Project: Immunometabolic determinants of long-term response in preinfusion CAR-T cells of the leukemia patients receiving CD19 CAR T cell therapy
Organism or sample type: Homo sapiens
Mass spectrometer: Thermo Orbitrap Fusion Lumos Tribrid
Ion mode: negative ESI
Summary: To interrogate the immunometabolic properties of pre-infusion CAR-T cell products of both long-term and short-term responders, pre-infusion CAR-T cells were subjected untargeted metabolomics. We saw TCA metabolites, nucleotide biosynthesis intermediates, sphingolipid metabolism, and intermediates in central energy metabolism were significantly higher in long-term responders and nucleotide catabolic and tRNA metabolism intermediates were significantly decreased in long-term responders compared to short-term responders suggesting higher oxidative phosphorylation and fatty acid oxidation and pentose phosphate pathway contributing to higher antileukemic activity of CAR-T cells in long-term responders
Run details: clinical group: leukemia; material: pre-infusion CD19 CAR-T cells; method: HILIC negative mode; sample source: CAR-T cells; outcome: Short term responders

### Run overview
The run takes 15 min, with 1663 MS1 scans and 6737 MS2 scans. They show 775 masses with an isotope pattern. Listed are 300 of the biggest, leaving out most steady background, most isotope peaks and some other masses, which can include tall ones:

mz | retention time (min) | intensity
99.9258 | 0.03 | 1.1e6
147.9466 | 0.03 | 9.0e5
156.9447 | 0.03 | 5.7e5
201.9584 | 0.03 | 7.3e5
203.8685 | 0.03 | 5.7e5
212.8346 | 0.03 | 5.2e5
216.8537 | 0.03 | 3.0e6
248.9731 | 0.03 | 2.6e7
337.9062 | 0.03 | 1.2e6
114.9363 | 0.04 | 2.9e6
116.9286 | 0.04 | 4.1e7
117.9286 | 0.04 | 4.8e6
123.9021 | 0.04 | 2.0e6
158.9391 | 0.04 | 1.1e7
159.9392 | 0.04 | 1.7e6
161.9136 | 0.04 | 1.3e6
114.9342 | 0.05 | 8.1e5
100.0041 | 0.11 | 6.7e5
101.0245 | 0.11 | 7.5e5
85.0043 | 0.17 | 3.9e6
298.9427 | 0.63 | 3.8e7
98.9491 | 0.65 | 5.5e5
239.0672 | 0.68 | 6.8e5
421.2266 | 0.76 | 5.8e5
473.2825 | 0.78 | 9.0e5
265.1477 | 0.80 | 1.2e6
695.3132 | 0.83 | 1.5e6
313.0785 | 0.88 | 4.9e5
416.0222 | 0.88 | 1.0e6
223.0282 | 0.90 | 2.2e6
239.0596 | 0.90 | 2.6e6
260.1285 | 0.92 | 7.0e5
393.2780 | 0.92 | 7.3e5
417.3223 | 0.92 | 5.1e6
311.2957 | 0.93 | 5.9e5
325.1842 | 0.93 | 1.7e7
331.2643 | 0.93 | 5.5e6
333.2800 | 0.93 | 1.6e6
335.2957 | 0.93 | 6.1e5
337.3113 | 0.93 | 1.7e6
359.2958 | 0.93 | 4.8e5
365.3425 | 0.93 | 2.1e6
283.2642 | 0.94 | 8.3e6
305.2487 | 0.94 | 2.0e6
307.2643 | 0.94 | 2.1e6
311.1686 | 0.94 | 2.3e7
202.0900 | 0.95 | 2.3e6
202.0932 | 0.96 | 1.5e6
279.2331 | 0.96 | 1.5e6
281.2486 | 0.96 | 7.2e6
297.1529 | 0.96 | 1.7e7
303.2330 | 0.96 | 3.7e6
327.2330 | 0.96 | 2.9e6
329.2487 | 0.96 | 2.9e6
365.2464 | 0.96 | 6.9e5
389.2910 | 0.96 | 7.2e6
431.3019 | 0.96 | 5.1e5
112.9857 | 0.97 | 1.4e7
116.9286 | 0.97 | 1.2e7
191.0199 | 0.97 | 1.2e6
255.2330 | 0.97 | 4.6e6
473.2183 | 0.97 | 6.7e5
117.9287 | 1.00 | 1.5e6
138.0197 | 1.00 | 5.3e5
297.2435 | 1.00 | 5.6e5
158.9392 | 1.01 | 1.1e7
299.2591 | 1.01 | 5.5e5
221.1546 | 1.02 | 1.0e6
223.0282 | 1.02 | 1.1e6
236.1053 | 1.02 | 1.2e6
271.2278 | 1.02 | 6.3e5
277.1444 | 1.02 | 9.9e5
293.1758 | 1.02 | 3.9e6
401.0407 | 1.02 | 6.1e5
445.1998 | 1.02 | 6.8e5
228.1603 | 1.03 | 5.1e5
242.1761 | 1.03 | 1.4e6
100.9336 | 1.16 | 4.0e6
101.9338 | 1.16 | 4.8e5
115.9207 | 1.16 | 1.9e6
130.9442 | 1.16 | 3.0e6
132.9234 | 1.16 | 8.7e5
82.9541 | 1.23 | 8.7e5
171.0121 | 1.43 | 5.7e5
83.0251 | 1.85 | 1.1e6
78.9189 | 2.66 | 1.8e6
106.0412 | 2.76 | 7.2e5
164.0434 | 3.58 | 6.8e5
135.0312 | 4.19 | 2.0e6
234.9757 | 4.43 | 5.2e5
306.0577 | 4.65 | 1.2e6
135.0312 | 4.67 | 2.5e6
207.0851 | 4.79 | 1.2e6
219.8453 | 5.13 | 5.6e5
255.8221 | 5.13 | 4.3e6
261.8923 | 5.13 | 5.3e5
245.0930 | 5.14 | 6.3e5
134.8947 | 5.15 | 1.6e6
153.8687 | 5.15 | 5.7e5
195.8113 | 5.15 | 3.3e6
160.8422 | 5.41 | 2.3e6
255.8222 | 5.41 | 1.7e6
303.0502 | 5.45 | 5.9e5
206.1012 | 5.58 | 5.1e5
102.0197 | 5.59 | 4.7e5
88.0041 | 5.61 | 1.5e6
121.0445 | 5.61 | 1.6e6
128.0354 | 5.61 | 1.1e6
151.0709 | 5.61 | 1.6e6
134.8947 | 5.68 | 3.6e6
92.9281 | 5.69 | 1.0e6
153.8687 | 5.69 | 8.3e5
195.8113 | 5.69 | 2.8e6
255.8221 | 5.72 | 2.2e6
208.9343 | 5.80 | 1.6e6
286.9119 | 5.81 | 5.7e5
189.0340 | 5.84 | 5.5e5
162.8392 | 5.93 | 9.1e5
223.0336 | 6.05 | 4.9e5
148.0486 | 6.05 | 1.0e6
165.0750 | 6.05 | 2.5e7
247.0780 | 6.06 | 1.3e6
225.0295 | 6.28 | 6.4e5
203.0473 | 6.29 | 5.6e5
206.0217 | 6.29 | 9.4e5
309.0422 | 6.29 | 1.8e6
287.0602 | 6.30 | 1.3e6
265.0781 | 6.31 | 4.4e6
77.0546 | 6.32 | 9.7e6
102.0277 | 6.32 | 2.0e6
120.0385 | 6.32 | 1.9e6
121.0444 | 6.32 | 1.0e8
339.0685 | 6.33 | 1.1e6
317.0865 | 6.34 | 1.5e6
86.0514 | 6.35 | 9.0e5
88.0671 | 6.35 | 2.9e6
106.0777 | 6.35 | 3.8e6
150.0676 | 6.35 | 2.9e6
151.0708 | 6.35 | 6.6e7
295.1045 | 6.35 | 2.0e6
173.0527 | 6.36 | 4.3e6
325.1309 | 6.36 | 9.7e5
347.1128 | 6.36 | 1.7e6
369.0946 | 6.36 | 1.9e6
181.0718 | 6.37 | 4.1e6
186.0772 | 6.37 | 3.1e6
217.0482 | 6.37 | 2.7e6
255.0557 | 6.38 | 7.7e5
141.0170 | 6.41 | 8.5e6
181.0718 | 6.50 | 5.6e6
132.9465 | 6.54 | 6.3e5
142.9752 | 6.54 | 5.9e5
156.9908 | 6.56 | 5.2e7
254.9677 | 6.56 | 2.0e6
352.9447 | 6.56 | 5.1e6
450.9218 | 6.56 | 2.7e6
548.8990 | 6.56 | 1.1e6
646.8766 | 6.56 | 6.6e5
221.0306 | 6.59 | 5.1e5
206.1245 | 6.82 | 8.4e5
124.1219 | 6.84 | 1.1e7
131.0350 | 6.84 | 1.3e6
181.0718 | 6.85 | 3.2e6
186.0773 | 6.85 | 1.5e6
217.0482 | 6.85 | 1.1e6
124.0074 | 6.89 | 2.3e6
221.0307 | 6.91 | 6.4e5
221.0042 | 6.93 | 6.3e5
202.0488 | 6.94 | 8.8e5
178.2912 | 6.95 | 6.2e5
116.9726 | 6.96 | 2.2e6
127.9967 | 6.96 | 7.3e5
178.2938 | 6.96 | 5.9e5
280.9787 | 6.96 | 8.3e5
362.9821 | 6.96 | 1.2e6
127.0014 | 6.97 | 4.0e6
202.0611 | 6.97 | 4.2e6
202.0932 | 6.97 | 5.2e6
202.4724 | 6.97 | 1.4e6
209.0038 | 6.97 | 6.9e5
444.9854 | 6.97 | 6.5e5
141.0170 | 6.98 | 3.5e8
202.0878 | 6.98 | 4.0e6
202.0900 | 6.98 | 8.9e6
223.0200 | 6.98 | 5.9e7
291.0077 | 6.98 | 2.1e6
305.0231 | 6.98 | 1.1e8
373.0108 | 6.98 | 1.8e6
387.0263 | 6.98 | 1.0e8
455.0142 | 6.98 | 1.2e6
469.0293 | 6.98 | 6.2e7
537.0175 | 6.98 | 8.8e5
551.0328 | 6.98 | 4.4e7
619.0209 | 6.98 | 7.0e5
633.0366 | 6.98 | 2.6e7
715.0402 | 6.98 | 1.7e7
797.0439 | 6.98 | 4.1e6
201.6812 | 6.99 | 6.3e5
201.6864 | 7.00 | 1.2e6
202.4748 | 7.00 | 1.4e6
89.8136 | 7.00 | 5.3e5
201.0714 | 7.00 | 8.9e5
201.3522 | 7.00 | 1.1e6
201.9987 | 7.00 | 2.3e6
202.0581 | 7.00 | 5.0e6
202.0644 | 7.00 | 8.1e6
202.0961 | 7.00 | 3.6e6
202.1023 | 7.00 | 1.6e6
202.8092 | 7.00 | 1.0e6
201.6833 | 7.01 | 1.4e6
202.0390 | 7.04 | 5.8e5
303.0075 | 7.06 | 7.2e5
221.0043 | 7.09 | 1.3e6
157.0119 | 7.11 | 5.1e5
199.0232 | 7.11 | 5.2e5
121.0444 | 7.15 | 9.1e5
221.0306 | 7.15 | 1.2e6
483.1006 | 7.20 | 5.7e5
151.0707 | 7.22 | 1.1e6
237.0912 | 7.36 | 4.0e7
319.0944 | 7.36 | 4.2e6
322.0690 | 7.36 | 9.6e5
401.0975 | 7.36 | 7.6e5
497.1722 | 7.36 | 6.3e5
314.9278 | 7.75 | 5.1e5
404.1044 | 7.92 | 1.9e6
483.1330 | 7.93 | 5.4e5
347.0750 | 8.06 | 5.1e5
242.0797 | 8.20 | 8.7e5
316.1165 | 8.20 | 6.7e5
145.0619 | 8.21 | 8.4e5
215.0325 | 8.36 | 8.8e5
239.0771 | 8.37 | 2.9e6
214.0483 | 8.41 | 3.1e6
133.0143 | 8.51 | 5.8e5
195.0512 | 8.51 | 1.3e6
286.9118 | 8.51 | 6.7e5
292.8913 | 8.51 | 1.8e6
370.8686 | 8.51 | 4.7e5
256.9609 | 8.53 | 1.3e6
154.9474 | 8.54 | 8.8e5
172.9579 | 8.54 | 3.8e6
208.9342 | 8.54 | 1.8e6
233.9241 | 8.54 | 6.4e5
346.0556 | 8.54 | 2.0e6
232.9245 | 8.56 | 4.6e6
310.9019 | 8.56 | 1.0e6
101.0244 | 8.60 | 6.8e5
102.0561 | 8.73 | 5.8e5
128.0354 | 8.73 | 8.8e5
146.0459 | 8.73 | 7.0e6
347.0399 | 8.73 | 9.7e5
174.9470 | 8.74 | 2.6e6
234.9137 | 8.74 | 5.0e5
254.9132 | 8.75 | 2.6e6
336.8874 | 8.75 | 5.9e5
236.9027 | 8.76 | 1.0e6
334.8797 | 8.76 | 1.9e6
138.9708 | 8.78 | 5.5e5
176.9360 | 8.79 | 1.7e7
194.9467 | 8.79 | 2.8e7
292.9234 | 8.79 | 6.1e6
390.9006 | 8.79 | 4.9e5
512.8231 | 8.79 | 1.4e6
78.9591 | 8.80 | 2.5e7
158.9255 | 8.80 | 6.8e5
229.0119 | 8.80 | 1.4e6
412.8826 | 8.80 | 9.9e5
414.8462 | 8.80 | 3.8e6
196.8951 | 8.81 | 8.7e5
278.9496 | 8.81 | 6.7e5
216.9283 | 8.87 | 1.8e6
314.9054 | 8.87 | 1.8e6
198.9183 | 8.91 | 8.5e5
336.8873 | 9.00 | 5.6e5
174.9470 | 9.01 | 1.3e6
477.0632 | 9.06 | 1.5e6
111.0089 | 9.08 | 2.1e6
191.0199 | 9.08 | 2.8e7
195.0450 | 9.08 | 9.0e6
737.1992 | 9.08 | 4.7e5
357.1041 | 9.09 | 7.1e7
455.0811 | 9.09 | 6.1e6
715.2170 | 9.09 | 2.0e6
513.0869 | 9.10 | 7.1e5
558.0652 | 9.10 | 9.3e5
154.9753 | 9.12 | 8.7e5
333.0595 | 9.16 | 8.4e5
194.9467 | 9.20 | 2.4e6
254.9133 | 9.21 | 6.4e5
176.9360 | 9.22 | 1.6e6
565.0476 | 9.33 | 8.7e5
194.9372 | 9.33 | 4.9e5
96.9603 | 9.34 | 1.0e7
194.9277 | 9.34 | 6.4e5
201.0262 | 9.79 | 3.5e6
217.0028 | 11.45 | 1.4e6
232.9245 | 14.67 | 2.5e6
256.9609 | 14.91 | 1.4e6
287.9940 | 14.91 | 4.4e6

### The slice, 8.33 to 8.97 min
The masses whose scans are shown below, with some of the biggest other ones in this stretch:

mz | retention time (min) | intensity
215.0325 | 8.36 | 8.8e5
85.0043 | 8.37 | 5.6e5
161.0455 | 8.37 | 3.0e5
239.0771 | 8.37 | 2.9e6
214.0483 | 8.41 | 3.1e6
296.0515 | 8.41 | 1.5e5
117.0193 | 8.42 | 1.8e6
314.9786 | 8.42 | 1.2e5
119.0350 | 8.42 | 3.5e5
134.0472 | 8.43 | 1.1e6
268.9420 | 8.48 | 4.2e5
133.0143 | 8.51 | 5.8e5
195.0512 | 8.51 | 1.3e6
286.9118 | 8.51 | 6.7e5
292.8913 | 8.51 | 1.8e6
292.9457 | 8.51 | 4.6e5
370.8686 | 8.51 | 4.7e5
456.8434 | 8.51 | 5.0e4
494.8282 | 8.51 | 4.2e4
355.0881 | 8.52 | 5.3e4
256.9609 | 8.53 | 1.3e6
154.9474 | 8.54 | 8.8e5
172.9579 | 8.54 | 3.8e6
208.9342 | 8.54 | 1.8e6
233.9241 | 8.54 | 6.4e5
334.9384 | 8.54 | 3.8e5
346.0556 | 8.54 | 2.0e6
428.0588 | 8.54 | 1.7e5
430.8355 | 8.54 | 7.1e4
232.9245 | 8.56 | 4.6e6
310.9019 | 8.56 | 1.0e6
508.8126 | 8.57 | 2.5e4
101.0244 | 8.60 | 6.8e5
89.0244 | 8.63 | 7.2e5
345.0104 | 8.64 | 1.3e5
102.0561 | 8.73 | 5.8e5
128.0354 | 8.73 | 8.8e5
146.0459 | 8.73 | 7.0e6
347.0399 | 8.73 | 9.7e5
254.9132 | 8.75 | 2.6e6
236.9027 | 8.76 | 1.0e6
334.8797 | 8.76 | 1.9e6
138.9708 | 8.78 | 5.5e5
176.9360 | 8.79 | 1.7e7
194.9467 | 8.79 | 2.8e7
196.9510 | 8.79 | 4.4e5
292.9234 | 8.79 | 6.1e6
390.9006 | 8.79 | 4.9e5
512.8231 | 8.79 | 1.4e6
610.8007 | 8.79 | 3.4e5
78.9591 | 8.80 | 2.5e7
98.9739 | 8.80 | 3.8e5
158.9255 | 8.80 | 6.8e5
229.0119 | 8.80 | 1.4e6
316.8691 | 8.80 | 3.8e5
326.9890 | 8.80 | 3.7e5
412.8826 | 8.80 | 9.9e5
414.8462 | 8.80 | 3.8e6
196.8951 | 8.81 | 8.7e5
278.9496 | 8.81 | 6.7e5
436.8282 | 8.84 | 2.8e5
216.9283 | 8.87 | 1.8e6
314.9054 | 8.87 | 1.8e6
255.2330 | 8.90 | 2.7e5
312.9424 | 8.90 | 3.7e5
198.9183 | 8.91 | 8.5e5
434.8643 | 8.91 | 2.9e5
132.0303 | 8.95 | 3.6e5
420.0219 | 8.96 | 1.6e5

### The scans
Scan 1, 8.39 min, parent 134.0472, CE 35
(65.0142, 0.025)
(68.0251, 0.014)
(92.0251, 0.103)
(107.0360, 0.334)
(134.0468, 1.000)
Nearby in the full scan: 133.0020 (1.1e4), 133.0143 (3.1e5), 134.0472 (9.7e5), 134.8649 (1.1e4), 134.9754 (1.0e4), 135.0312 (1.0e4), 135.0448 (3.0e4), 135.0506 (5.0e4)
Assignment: Best structure, with high confidence: Adenine, Nc1nc[nH]c2ncnc1-2 (C5H5N5, [M-H]-). (p = 0.95).
Possible structures for C5H5N5 [M-H]- (probability): Adenine, Nc1nc[nH]c2ncnc1-2 0.95 | not listed 0.05

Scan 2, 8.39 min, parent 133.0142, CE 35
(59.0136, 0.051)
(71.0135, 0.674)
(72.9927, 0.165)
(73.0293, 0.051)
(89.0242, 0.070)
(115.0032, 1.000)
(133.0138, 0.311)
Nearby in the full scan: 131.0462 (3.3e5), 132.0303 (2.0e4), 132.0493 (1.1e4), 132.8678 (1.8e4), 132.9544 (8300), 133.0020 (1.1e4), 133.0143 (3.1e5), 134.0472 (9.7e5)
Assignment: Composition C4H5O5-; not identified further. (p = 1.00) Class: Hydroxy acids and derivatives.

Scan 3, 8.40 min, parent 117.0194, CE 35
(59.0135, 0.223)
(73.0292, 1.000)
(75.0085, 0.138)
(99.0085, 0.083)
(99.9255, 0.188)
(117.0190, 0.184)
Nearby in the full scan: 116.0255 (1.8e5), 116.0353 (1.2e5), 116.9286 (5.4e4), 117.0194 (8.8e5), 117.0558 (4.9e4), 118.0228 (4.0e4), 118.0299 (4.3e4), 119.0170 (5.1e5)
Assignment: Composition C4H5O4-; not identified further. (p = 1.00)

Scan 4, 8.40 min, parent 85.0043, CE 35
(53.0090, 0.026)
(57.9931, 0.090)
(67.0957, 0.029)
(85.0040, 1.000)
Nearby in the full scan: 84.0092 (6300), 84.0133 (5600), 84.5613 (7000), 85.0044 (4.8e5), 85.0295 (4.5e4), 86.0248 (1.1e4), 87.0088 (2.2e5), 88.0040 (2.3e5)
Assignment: C2HN2O2-; most likely C2H2N2O2 as [M-H]-. No structure assigned. (p = 0.90).
Possible structures for C2H2N2O2 [M-H]- (probability): 1-cyano-N-hydroxyformamide, N#CC(=O)NO 0.14 | not listed 0.86

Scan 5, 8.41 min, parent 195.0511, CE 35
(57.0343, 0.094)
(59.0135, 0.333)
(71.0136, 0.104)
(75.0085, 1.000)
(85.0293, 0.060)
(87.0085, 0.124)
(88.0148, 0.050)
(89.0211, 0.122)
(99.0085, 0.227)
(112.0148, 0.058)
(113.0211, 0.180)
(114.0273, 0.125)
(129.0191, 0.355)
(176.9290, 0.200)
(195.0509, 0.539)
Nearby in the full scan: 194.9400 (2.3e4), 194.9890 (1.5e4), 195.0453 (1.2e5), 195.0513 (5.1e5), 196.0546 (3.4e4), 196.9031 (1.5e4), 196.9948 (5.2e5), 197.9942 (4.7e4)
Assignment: C6H11O7-; most likely C6H12O7 as [M-H]-. No structure assigned. (p = 1.00).
Possible structures for C6H12O7 [M-H]- (probability): Gluconic acid, O=C(O)C(O)C(O)C(O)C(O)CO 0.49 | 2,3,4,4,6-pentahydroxyhexanoic acid, O=C(O)C(O)C(O)C(O)(O)CCO 0.04 | not listed 0.47

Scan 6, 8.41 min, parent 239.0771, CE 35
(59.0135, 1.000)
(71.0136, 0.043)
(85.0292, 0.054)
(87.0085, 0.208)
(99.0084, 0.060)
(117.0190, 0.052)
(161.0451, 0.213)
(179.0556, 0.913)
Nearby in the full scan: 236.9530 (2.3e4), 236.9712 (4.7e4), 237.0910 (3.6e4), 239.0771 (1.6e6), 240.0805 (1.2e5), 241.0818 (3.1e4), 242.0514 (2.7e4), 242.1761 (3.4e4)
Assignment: Composition C8H15O8-; not identified further. (p = 1.00)

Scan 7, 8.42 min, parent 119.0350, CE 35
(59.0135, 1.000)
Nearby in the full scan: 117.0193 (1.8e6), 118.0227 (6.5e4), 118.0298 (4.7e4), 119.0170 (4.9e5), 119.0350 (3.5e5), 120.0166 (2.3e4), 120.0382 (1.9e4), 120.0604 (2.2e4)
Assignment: Precursor loses C2H4O2 to 59.0135. Composition C4H7O4-; not identified further. This ion alone may not settle the call. (p = 0.98) The spectrum may be mixed.

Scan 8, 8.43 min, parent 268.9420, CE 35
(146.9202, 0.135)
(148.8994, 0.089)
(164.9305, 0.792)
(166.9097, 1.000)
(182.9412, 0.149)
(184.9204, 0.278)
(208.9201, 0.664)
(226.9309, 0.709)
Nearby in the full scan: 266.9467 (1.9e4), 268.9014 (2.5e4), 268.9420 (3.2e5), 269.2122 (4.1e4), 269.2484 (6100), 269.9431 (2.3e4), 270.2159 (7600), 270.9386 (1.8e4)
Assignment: Reads as inorganic or metal-containing ion. (p = 0.80)

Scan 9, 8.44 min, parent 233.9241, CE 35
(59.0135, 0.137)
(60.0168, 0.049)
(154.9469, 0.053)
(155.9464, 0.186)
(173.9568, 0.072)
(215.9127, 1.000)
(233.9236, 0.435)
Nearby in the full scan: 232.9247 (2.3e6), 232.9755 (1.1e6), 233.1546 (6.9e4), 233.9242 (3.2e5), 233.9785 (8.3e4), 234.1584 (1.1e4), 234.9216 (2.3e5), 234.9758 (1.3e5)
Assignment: Reads as inorganic or metal-containing ion. (p = 0.80)

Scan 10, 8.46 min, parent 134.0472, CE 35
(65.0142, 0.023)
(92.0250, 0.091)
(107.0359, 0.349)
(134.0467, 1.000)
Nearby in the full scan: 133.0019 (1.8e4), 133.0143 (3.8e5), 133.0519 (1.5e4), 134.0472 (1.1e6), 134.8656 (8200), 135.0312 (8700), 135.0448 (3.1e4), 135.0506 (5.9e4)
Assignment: [M-H]- of Adenine (C5H5N5); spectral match. Nc1ncnc2[nH]cnc12 A positional isomer or stereoisomer could give the same spectrum. (Imidazopyrimidines)

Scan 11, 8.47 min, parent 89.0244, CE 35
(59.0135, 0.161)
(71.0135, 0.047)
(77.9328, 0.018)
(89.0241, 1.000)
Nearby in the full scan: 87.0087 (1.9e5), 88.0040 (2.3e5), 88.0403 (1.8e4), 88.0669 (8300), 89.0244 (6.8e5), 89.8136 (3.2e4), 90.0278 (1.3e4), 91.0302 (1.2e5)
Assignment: C3H5O3-; most likely C3H6O3 as [M-H]-. No structure assigned. (p = 0.94).
Possible structures for C3H6O3 [M-H]- (probability): Dihydroxyacetone, O=C(CO)CO 0.36 | cyclopropane-1,1,2-triol, OC1CC1(O)O 0.10 | 3-hydroxypropionic acid, O=C(O)CCO 0.08 | 2-(hydroxymethyl)oxiran-2-ol, OCC1(O)CO1 0.06 | not listed 0.40

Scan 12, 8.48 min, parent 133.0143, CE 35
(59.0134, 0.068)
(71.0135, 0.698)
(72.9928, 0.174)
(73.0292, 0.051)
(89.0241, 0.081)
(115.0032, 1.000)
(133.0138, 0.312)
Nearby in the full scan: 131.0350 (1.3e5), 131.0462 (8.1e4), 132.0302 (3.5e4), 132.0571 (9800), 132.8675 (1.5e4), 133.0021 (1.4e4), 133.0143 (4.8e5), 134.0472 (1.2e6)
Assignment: Composition C4H5O5-; not identified further. (p = 1.00) Class: Hydroxy acids and derivatives.

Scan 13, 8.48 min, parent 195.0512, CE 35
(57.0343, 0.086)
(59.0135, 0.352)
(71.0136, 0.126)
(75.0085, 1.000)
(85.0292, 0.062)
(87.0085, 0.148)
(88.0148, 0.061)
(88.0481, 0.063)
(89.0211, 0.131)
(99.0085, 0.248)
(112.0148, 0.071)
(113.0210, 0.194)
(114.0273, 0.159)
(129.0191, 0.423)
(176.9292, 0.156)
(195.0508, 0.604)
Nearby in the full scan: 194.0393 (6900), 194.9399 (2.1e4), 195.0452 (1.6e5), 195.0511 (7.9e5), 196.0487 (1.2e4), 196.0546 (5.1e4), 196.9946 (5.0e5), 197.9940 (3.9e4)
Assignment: C6H11O7-; most likely C6H12O7 as [M-H]-. No structure assigned. (p = 1.00).
Possible structures for C6H12O7 [M-H]- (probability): Gluconic acid, O=C(O)C(O)C(O)C(O)C(O)CO 0.49 | 2,3,4,4,6-pentahydroxyhexanoic acid, O=C(O)C(O)C(O)C(O)(O)CCO 0.04 | not listed 0.47

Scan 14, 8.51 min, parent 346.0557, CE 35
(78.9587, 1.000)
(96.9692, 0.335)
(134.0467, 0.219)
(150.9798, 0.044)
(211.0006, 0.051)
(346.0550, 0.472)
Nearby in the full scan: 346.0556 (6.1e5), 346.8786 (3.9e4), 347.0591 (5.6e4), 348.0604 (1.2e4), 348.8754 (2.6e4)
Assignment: adenosine 5'-monophosphate, C10H14N5O7P, [M-H]-, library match (level 2). SMILES n1cnc(N)c2ncn(C3OC(COP(=O)(O)O)C(O)C3O)c12 The spectrum does not separate it from 3'-AMP (Nc1ncnc2c1ncn2C1OC(CO)C(OP(=O)(O)O)C1O).

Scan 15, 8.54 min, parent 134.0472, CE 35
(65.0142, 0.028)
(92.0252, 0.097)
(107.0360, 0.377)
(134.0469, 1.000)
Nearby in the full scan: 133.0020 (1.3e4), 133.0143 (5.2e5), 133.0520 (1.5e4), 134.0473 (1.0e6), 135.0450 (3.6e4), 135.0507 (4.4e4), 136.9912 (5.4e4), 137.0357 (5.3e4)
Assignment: Composition C5H4N5-; not identified further. (p = 1.00)

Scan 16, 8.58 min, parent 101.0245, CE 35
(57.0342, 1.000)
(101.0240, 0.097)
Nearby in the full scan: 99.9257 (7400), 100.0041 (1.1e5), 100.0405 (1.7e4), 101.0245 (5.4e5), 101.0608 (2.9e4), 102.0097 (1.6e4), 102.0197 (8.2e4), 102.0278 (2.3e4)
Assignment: Composition C4H5O3-; not identified further. (p = 1.00)

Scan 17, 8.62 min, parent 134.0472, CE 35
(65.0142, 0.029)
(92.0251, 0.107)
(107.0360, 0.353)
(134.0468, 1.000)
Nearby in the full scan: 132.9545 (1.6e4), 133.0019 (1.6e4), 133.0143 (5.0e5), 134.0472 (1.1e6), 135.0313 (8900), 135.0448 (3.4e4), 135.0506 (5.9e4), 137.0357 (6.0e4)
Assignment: Composition C5H4N5-; not identified further. (p = 1.00)

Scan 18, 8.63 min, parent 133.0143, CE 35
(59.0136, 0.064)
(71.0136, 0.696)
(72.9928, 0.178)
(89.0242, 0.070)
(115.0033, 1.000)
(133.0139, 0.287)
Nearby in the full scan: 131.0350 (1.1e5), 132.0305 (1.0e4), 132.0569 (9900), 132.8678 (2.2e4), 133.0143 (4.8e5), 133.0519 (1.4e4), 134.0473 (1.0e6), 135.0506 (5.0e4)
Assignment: Composition C4H5O5-; not identified further. (p = 1.00) Class: Hydroxy acids and derivatives.

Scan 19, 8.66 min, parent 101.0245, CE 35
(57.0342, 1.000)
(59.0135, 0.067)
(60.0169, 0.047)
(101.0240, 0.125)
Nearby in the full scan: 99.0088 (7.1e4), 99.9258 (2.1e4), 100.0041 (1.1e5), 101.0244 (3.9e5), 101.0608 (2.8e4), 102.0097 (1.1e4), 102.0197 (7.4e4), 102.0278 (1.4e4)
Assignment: Composition C4H5O3-; not identified further. (p = 1.00)

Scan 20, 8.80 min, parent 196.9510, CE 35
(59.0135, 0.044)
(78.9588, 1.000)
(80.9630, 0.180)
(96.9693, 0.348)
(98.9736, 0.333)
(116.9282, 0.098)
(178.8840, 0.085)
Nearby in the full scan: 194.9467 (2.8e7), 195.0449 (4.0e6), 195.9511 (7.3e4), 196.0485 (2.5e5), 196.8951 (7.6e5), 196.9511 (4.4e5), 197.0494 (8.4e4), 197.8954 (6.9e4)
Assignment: Reads as inorganic or metal-containing ion. (p = 0.80) The spectrum may be mixed.

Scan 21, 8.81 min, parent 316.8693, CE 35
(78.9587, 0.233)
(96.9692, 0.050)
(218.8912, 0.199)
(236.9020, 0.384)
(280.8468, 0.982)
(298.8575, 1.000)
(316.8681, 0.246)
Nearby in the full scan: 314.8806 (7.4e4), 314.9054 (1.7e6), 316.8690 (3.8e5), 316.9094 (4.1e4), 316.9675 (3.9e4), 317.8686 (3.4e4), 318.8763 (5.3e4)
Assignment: Reads as inorganic or metal-containing ion. (p = 0.80)

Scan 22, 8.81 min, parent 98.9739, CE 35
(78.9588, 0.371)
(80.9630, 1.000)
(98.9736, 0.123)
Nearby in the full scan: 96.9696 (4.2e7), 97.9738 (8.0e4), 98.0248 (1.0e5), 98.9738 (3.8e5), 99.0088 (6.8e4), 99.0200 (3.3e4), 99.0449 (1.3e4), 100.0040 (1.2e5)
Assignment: Reads as inorganic or metal-containing ion. A better scan would help confirm this. (p = 0.78)

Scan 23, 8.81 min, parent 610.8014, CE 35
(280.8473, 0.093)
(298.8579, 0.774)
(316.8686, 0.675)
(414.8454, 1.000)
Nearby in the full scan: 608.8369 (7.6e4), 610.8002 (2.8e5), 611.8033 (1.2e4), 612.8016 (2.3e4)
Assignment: Reads as inorganic or metal-containing ion. (p = 0.80)

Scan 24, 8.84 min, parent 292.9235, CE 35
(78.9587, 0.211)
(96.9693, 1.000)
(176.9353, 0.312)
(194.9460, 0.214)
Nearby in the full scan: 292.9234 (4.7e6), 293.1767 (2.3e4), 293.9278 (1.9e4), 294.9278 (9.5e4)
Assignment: Reads as inorganic or metal-containing ion. (p = 0.80)

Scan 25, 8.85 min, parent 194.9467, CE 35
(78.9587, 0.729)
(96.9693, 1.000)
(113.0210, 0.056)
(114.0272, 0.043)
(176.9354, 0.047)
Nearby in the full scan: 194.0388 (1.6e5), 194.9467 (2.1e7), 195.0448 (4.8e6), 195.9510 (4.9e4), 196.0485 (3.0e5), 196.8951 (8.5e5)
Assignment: Reads as inorganic or metal-containing ion. (p = 0.80)

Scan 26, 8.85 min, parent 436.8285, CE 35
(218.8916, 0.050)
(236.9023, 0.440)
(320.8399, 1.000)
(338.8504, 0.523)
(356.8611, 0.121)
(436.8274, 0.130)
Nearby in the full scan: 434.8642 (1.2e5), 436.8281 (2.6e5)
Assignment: Reads as inorganic or metal-containing ion. (p = 0.80)

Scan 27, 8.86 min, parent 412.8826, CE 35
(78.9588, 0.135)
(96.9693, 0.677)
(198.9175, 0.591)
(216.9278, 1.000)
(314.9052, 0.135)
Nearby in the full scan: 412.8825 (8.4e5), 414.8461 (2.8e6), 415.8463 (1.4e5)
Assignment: Reads as inorganic or metal-containing ion. (p = 0.80)

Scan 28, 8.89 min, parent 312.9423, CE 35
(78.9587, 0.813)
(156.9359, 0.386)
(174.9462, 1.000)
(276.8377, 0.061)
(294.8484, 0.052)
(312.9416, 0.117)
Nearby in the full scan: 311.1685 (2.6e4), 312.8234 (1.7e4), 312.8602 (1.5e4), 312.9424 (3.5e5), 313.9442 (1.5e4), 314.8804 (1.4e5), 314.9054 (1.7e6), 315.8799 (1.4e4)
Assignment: Reads as inorganic or metal-containing ion. (p = 0.80)

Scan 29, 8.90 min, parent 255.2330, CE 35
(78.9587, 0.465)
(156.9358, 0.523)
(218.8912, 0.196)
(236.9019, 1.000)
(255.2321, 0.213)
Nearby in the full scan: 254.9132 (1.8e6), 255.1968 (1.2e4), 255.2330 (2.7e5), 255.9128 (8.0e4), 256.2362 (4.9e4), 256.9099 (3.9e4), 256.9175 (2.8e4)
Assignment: Best ion formula, uncertain: C16H31O2-. Some main peaks are unassigned, so the spectrum may be mixed. The spectrum may be mixed.

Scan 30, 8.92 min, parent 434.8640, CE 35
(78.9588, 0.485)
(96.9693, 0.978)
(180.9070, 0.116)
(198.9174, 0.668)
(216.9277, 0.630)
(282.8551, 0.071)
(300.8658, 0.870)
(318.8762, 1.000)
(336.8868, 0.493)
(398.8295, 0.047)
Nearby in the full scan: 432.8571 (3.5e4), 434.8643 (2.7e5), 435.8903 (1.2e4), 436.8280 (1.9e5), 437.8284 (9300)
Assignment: Reads as inorganic or metal-containing ion. (p = 0.80)

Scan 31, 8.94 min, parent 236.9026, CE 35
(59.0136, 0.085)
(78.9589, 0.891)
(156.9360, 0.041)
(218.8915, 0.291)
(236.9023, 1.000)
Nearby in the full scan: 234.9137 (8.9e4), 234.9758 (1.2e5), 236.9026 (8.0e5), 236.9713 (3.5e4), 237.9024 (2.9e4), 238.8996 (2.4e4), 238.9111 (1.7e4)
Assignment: Reads as inorganic or metal-containing ion. (p = 0.80)

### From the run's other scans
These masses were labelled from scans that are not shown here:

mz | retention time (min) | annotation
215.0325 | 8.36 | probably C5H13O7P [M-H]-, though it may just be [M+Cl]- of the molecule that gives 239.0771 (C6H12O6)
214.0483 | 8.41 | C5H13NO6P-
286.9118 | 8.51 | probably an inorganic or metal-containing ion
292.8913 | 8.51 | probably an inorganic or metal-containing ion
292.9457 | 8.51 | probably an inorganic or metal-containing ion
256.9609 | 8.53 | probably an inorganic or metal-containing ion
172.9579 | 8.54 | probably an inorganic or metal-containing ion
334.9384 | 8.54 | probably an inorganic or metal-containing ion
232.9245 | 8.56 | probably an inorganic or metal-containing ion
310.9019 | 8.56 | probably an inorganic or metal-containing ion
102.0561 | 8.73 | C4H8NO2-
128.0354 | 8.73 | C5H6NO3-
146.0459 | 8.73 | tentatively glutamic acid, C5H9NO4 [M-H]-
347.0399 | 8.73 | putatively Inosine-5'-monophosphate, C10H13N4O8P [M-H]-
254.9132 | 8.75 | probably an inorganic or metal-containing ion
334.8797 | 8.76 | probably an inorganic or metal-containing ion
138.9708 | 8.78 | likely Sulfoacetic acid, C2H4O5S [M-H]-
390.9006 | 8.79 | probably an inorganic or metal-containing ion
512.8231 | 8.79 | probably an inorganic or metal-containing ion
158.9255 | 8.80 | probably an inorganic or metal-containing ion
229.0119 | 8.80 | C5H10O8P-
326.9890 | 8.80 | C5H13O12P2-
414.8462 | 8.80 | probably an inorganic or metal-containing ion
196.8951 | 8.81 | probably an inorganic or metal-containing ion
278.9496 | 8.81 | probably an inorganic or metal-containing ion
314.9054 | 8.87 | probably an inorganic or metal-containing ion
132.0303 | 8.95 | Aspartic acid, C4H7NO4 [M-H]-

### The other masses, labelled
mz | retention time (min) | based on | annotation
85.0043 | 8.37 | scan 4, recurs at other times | probably C2H2N2O2 [M-H]- (perhaps background, or a peak's tail)
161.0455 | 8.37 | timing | probably [M-H-H2O]- of the molecule that gives 239.0771 (C6H12O6)
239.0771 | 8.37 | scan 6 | C8H15O8-, which with 161.0455 fits [M+CH3COO]- of C6H12O6
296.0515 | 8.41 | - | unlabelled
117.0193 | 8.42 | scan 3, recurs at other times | C4H5O4- (perhaps background, or a peak's tail)
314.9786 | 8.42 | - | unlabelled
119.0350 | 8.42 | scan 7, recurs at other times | probably C4H7O4- (the spectrum may be mixed) (perhaps background, or a peak's tail)
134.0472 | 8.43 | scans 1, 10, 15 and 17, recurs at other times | Adenine, C5H5N5 [M-H]- (perhaps background, or a peak's tail)
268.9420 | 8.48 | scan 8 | probably an inorganic or metal-containing ion
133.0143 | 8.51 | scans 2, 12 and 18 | C4H5O5-
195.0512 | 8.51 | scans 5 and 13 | probably C6H12O7 [M-H]-
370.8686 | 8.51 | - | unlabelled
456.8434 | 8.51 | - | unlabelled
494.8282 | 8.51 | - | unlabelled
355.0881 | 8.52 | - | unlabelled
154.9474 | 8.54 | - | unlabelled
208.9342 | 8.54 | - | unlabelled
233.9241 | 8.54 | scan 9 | probably an inorganic or metal-containing ion
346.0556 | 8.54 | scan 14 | putatively adenosine 5'-monophosphate or an isomer, C10H14N5O7P [M-H]-
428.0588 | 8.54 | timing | probably [M-H+CH3COONa]- of the molecule that gives 346.0556 (putatively adenosine 5'-monophosphate or an isomer)
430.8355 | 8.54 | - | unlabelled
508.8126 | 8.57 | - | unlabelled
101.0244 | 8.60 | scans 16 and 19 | C4H5O3-
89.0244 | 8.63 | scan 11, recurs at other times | probably C3H6O3 [M-H]- (perhaps background, or a peak's tail)
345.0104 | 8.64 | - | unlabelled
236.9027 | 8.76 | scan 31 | probably an inorganic or metal-containing ion
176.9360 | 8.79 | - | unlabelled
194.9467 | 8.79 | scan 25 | probably an inorganic or metal-containing ion
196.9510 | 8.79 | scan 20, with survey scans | probably an isotope peak of 194.9467
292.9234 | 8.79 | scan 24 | probably an inorganic or metal-containing ion
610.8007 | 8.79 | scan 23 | probably an inorganic or metal-containing ion
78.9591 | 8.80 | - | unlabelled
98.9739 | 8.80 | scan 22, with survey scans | probably an isotope peak of 96.9697
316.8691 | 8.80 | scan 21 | probably an inorganic or metal-containing ion
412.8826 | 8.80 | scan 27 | probably an inorganic or metal-containing ion
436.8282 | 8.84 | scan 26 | probably an inorganic or metal-containing ion
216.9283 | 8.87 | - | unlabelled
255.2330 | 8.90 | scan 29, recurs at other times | tentatively C16H31O2- (the spectrum may be mixed) (perhaps background, or a peak's tail)
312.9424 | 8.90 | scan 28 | probably an inorganic or metal-containing ion
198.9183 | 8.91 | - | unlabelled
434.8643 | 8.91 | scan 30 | probably an inorganic or metal-containing ion
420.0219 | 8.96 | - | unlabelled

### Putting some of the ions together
- At 8.37 min, 2 masses probably come from one molecule, C6H12O6: 239.0771 [M+CH3COO]- and 161.0455 [M-H-H2O]-.
- At 8.54 min, 2 masses probably come from one molecule, putatively adenosine 5'-monophosphate or an isomer (C10H14N5O7P): 346.0556 [M-H]- and 428.0588 [M-H+CH3COONa]-.